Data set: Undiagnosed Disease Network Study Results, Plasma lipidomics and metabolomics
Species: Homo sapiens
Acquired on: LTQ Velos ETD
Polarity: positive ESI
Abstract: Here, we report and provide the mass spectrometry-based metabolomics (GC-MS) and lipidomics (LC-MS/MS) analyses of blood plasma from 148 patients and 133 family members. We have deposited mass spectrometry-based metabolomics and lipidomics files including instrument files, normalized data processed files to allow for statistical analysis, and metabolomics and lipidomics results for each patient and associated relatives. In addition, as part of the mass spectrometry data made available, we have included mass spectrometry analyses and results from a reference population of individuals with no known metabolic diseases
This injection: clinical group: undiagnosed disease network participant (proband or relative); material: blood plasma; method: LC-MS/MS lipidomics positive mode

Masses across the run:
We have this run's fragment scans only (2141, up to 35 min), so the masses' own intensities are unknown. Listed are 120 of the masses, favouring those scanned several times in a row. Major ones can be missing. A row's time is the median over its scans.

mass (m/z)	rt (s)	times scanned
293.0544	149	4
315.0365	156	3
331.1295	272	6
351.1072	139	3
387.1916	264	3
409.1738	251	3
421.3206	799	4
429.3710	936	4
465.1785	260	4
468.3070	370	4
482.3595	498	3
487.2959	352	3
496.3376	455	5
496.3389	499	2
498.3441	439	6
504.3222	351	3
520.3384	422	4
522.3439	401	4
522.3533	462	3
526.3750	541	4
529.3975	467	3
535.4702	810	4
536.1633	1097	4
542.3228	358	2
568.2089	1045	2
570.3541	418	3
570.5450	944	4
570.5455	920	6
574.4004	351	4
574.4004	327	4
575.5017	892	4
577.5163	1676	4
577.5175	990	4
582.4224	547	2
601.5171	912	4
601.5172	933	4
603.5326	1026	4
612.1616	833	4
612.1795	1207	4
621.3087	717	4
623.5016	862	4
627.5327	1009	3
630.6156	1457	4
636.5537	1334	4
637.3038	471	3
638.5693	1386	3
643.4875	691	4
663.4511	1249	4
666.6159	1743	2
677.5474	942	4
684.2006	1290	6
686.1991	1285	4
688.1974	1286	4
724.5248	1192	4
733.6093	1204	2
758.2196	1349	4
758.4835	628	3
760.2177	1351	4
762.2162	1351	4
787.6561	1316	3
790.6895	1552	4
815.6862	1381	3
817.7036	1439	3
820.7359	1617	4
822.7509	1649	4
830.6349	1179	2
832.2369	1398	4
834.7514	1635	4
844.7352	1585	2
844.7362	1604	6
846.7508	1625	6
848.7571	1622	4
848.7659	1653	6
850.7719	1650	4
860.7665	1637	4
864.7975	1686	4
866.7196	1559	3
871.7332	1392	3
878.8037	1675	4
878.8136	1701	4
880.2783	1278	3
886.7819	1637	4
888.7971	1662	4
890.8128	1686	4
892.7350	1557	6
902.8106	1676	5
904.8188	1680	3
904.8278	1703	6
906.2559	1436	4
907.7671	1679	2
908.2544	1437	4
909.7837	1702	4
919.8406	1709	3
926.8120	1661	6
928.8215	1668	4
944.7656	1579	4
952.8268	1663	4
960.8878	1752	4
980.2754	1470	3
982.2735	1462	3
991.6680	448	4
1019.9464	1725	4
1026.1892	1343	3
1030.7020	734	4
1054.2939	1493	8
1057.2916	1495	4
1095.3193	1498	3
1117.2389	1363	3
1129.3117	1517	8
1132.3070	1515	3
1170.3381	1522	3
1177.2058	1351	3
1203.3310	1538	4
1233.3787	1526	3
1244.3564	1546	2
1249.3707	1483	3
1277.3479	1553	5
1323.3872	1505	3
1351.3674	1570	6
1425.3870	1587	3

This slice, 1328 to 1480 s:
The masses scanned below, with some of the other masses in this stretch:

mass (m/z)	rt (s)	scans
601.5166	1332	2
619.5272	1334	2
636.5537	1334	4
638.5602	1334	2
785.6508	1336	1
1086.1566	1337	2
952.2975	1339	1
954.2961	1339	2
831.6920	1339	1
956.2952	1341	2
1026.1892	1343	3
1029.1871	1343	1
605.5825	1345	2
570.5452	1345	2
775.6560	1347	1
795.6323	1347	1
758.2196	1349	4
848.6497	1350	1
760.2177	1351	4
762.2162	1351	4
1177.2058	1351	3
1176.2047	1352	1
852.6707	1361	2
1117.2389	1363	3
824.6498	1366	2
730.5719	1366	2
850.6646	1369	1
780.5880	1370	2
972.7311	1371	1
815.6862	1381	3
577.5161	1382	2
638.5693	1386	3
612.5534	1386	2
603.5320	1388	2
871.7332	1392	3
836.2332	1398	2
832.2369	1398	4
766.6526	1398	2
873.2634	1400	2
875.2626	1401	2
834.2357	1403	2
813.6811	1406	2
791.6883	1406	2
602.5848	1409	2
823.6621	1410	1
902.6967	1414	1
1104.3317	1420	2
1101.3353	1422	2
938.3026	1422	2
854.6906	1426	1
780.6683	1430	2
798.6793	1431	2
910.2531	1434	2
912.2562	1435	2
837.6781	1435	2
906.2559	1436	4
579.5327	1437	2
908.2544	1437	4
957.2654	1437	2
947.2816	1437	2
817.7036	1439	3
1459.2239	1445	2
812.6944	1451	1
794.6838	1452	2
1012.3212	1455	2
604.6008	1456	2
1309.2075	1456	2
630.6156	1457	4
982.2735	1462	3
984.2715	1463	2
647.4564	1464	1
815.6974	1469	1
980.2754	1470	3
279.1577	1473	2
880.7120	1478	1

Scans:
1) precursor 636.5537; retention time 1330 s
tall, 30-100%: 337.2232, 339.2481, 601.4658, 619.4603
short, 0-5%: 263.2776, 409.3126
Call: Tentative composition C39H74NO5+. A better scan would help confirm this. Much of the strong signal is not assigned to this ion.

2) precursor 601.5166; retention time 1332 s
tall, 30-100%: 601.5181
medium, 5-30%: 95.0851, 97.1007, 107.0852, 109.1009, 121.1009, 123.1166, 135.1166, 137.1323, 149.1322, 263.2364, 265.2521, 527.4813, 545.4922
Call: Tentative composition C39H69O4+. Confidence 0.85.
Peak formulas, by exact mass: 95.0851 C7H11+; 97.1007 C7H13+; 107.0852 C8H11+; 109.1009 C8H13+; 121.1009 C9H13+; 123.1166 C9H15+; 135.1166 C10H15+; 137.1323 C10H17+; 149.1322 C11H17+; 263.2364 C18H31O+; 265.2521 C18H33O+; 527.4813 C36H63O2+ (loss of C3H6O2); 545.4922 C36H65O3+ (loss of C3H4O); 601.5181 precursor

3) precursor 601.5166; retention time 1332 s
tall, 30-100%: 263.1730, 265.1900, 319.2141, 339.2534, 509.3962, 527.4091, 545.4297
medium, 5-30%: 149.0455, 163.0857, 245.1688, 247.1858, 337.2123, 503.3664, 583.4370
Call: Tentative composition C39H69O4+. A better scan would help confirm this. Much of the strong signal is not assigned to this ion.

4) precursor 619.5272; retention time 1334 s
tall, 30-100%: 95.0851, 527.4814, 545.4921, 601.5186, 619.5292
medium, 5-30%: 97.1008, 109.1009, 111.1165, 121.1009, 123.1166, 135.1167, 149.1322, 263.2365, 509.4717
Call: C39H71O5+; most likely C39H70O5 as [M+H]+. No structure assigned. Confidence 0.85.
Peak formulas, by exact mass: 95.0851 C7H11+; 97.1008 C7H13+; 109.1009 C8H13+; 111.1165 C8H15+; 121.1009 C9H13+; 123.1166 C9H15+; 135.1167 C10H15+; 149.1322 C11H17+; 263.2365 C18H31O+; 509.4717 C36H61O+; 527.4814 C36H63O2+ (loss of C3H8O3); 545.4921 C36H65O3+ (loss of C3H6O2); 601.5186 C39H69O4+ (loss of H2O); 619.5292 precursor

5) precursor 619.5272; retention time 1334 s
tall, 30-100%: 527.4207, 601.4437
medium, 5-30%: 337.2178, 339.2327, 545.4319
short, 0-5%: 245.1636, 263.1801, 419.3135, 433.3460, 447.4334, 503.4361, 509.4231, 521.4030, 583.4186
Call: The ion is C39H71O5+. A better scan would help confirm this. Much of the strong signal is not assigned to this ion.

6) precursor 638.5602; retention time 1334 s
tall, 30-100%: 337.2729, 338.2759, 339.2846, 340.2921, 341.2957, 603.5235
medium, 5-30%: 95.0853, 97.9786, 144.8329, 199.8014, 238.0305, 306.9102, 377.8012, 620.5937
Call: Tentative composition C39H74NO5+. The selected precursor is its M+2 isotope peak.

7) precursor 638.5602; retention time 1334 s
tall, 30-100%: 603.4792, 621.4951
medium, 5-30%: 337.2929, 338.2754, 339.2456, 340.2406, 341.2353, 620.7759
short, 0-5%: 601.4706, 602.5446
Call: Tentative composition C39H74NO5+. The selected precursor is its M+2 isotope peak.

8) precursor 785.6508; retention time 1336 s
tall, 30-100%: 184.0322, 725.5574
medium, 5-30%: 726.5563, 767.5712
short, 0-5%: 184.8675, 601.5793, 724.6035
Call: Tentative composition C45H90N2O6P+. A better scan would help confirm this.

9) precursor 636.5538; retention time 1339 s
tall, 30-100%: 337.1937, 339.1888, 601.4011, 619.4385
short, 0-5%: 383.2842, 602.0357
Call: Comes out with scan 4, and together they fit one molecule, C39H70O5, as [M+H]+ there and [M+NH4]+ here. That would make the ion C39H74NO5+.

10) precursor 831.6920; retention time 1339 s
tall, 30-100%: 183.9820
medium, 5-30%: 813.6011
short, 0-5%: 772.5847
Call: Tentative composition C47H96N2O7P+. A better scan would help confirm this. Much of the strong signal is not assigned to this ion.

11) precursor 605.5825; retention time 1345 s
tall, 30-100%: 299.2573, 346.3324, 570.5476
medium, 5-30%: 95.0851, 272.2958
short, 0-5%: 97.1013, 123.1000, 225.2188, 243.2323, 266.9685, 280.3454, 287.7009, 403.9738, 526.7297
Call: Losses from the precursor: H2O + NH3 to 570.5476. Fragments with one fitting formula: 95.0851 C7H11+. Formula: undetermined. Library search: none.

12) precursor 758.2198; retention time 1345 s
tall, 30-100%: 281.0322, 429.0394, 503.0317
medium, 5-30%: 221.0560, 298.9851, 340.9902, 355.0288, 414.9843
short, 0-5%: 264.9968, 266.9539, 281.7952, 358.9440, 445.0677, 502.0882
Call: Likely siloxane background ion. A better scan would help confirm this. Confidence 0.93.

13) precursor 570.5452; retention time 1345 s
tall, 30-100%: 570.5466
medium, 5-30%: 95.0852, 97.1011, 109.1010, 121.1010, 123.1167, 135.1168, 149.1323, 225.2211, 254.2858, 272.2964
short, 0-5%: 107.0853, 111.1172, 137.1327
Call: Tentative composition C35H72NO4+. A better scan would help confirm this. Confidence 0.53.
Peak formulas, by exact mass: 95.0852 C7H11+; 97.1011 C7H13+; 107.0853 C8H11+; 109.1010 C8H13+; 111.1172 C8H15+; 121.1010 C9H13+; 123.1167 C9H15+; 135.1168 C10H15+; 137.1327 C10H17+; 149.1323 C11H17+; 225.2211 C15H29O+; 570.5466 precursor

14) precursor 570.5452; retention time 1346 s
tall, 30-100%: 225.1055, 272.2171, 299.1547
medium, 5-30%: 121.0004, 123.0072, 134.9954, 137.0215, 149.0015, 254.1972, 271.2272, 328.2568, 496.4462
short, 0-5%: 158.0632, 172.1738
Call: Tentative composition C35H72NO4+. A better scan would help confirm this. Much of the strong signal is not assigned to this ion.

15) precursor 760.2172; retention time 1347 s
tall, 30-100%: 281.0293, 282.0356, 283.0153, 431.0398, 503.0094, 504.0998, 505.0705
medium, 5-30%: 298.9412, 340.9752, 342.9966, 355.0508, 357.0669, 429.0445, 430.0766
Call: Likely siloxane background ion. A better scan would help confirm this. Confidence 0.93.

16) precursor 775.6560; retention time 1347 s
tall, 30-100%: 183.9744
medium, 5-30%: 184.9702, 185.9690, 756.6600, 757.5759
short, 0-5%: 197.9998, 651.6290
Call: Tentative composition C44H90N2O6P+. The selected precursor is its M+2 isotope peak.

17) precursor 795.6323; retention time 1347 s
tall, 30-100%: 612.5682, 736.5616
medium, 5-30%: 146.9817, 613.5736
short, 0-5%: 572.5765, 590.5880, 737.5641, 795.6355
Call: C44H89N2NaO6P+; most likely C44H89N2O6P as [M+Na]+. No structure assigned. Confidence 0.78. Likely class: Sphingolipids.
Peak formulas, by exact mass: 146.9817 C2H5NaO4P+; 736.5616 C41H80NNaO6P+ (loss of C3H9N); 795.6355 precursor

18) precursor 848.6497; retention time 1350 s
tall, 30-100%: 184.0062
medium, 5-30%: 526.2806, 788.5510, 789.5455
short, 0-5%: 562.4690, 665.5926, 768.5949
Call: Tentative composition C50H91NO7P+. A better scan would help confirm this. Confidence 0.82.

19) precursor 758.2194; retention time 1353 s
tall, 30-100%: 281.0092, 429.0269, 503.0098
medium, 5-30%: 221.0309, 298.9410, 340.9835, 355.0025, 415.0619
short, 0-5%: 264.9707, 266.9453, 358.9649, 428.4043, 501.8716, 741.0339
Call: Likely siloxane background ion. A better scan would help confirm this. Confidence 0.93.

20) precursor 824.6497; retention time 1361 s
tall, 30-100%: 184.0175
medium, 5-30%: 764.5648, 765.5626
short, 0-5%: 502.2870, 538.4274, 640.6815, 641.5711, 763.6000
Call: Tentative composition C48H91NO7P+. A better scan would help confirm this.

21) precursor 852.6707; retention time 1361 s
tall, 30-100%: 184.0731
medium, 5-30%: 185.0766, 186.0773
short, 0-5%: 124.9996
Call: Tentatively the lipid PC O-42:5 (C50H92NO7P, [M+H]+). The selected precursor is its M+2 isotope peak. Confidence 0.67.

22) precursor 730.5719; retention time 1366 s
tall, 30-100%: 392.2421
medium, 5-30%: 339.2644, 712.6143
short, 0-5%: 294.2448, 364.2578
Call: Tentative composition C41H81NO7P+.

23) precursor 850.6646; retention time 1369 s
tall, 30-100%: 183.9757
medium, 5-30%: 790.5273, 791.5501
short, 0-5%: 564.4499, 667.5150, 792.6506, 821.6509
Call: Tentatively the lipid PC 42:3 (C50H94NO8P, [M+H-H2O]+). A better scan would help confirm this. Confidence 0.67.

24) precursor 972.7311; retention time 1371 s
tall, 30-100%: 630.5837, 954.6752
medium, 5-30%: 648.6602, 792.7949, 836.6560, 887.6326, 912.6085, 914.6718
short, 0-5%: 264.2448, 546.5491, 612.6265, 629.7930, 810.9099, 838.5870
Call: Tentative composition C54H102NO13+. A better scan would help confirm this.

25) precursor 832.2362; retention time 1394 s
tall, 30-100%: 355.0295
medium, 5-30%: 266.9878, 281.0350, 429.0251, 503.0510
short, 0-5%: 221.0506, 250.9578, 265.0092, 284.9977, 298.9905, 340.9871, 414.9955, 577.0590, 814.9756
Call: Likely siloxane background ion. A better scan would help confirm this. Confidence 0.93.

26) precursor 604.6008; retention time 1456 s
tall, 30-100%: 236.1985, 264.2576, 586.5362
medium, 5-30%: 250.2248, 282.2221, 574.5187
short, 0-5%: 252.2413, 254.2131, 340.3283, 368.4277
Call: Tentative composition C40H78NO2+. A better scan would help confirm this. Much of the strong signal is not assigned to this ion.

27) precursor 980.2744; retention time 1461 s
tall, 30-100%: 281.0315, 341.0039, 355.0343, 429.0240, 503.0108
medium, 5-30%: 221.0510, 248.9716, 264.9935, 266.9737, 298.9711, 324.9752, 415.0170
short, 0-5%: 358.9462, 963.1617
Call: Likely siloxane background ion. A better scan would help confirm this. Confidence 0.93.

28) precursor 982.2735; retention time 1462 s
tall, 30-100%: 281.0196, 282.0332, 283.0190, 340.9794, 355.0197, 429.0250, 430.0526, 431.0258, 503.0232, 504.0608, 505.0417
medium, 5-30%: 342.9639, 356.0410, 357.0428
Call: Likely siloxane background ion. A better scan would help confirm this. Confidence 0.93.

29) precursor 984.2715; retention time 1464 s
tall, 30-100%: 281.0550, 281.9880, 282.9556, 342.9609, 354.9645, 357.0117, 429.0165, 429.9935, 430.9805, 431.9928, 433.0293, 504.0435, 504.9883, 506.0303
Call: Likely siloxane background ion. A better scan would help confirm this. Confidence 0.93.

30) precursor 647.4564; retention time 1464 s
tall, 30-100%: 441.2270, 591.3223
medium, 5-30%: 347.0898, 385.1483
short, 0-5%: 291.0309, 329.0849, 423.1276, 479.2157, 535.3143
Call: The ion is C42H64O3P+. A better scan would help confirm this.

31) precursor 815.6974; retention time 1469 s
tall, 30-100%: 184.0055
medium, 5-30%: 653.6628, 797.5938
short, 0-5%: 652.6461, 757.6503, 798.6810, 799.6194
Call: Tentative composition C47H96N2O6P+. A better scan would help confirm this.

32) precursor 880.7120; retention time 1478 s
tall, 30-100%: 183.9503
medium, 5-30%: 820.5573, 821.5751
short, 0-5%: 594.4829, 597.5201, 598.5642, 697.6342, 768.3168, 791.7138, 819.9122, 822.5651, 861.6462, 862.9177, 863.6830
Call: Tentative composition C52H99NO7P+. A better scan would help confirm this. Much of the strong signal is not assigned to this ion.

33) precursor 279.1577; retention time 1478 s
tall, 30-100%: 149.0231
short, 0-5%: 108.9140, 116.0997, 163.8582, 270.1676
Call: C16H23O4+; most likely C16H22O4 as [M+H]+. No structure assigned. Confidence 0.77. Likely class: Benzene and substituted derivatives.
Structure candidates for C16H22O4 [M+H]+, most likely first: Dibutyl phthalate, CCCCOC(=O)c1ccccc1C(=O)OCCCC, p=27%; Diisobutyl phthalate, CC(C)COC(=O)c1ccccc1C(=O)OCC(C)C, p=8%; Octyl hydrogen phthalate, CCCCCCCCOC(=O)c1ccccc1C(=O)O, p=7%; other, p=58%
Peak formulas, by exact mass: 149.0231 C8H5O3+

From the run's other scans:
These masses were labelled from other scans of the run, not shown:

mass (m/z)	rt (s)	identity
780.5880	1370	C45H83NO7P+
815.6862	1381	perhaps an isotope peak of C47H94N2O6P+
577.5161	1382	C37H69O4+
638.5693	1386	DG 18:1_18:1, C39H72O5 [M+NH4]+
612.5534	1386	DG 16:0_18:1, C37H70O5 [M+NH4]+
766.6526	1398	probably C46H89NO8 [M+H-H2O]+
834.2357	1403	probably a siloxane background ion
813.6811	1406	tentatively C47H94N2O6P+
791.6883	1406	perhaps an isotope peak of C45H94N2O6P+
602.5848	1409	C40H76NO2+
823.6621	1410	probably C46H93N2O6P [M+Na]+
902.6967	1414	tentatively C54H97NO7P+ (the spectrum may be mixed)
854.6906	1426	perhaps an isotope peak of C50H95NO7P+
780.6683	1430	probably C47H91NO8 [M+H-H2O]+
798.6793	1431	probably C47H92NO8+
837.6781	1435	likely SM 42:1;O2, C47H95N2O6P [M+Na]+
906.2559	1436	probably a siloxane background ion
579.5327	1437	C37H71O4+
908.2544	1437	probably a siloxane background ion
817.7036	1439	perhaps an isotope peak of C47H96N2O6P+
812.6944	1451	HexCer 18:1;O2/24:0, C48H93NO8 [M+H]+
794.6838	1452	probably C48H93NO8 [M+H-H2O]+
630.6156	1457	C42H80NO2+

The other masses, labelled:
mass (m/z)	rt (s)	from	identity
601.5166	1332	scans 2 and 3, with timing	probably [M+H-H2O]+ of the molecule that gives 619.5272 (C39H70O5)
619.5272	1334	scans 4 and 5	probably C39H70O5 [M+H]+
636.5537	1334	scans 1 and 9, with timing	probably [M+NH4]+ of the molecule that gives 619.5272 (C39H70O5)
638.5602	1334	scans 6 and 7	perhaps an isotope peak of C39H74NO5+
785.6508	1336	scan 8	tentatively C45H90N2O6P+
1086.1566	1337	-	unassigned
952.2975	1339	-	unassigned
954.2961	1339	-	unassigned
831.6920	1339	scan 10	tentatively C47H96N2O7P+ (the spectrum may be mixed)
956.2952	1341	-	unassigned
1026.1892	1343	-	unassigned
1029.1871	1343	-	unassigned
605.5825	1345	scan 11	unassigned
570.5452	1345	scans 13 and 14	tentatively C35H72NO4+
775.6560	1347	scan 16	perhaps an isotope peak of C44H90N2O6P+
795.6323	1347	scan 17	probably C44H89N2O6P [M+Na]+
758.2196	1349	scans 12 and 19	probably a siloxane background ion
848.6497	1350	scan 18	tentatively C50H91NO7P+
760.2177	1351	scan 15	probably a siloxane background ion
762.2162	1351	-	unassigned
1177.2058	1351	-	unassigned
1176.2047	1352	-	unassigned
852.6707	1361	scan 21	perhaps an isotope peak of C50H93NO7P+
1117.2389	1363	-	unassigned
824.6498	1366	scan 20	tentatively C48H91NO7P+
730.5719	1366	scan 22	tentatively C41H81NO7P+
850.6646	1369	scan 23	tentatively PC 42:3, C50H94NO8P [M+H-H2O]+
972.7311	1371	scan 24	tentatively C54H102NO13+
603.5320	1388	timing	probably [M+H-H2O]+ of the molecule that gives 638.5693 (DG 18:1_18:1)
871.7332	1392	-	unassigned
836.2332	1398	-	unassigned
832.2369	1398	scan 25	probably a siloxane background ion
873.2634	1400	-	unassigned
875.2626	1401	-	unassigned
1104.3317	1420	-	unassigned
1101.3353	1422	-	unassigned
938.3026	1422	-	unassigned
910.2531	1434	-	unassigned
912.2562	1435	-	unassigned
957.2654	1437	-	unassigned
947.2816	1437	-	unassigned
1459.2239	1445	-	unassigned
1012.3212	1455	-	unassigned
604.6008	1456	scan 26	tentatively C40H78NO2+ (the spectrum may be mixed)
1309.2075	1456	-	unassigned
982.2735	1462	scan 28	probably a siloxane background ion
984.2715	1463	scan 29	probably a siloxane background ion
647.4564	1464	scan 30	probably C42H64O3P+
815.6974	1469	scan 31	tentatively C47H96N2O6P+
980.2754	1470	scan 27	probably a siloxane background ion
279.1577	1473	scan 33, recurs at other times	probably C16H22O4 [M+H]+ (perhaps background, or a peak's tail)
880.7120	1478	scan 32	tentatively C52H99NO7P+ (the spectrum may be mixed)

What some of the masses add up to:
- At 1334 s, 3 masses probably come from one molecule, C39H70O5: 619.5272 [M+H]+, 636.5537 [M+NH4]+ and 601.5166 [M+H-H2O]+.
- At 1386 s, 2 masses probably come from one molecule, DG 18:1_18:1 (C39H72O5): 638.5693 [M+NH4]+ and 603.5320 [M+H-H2O]+.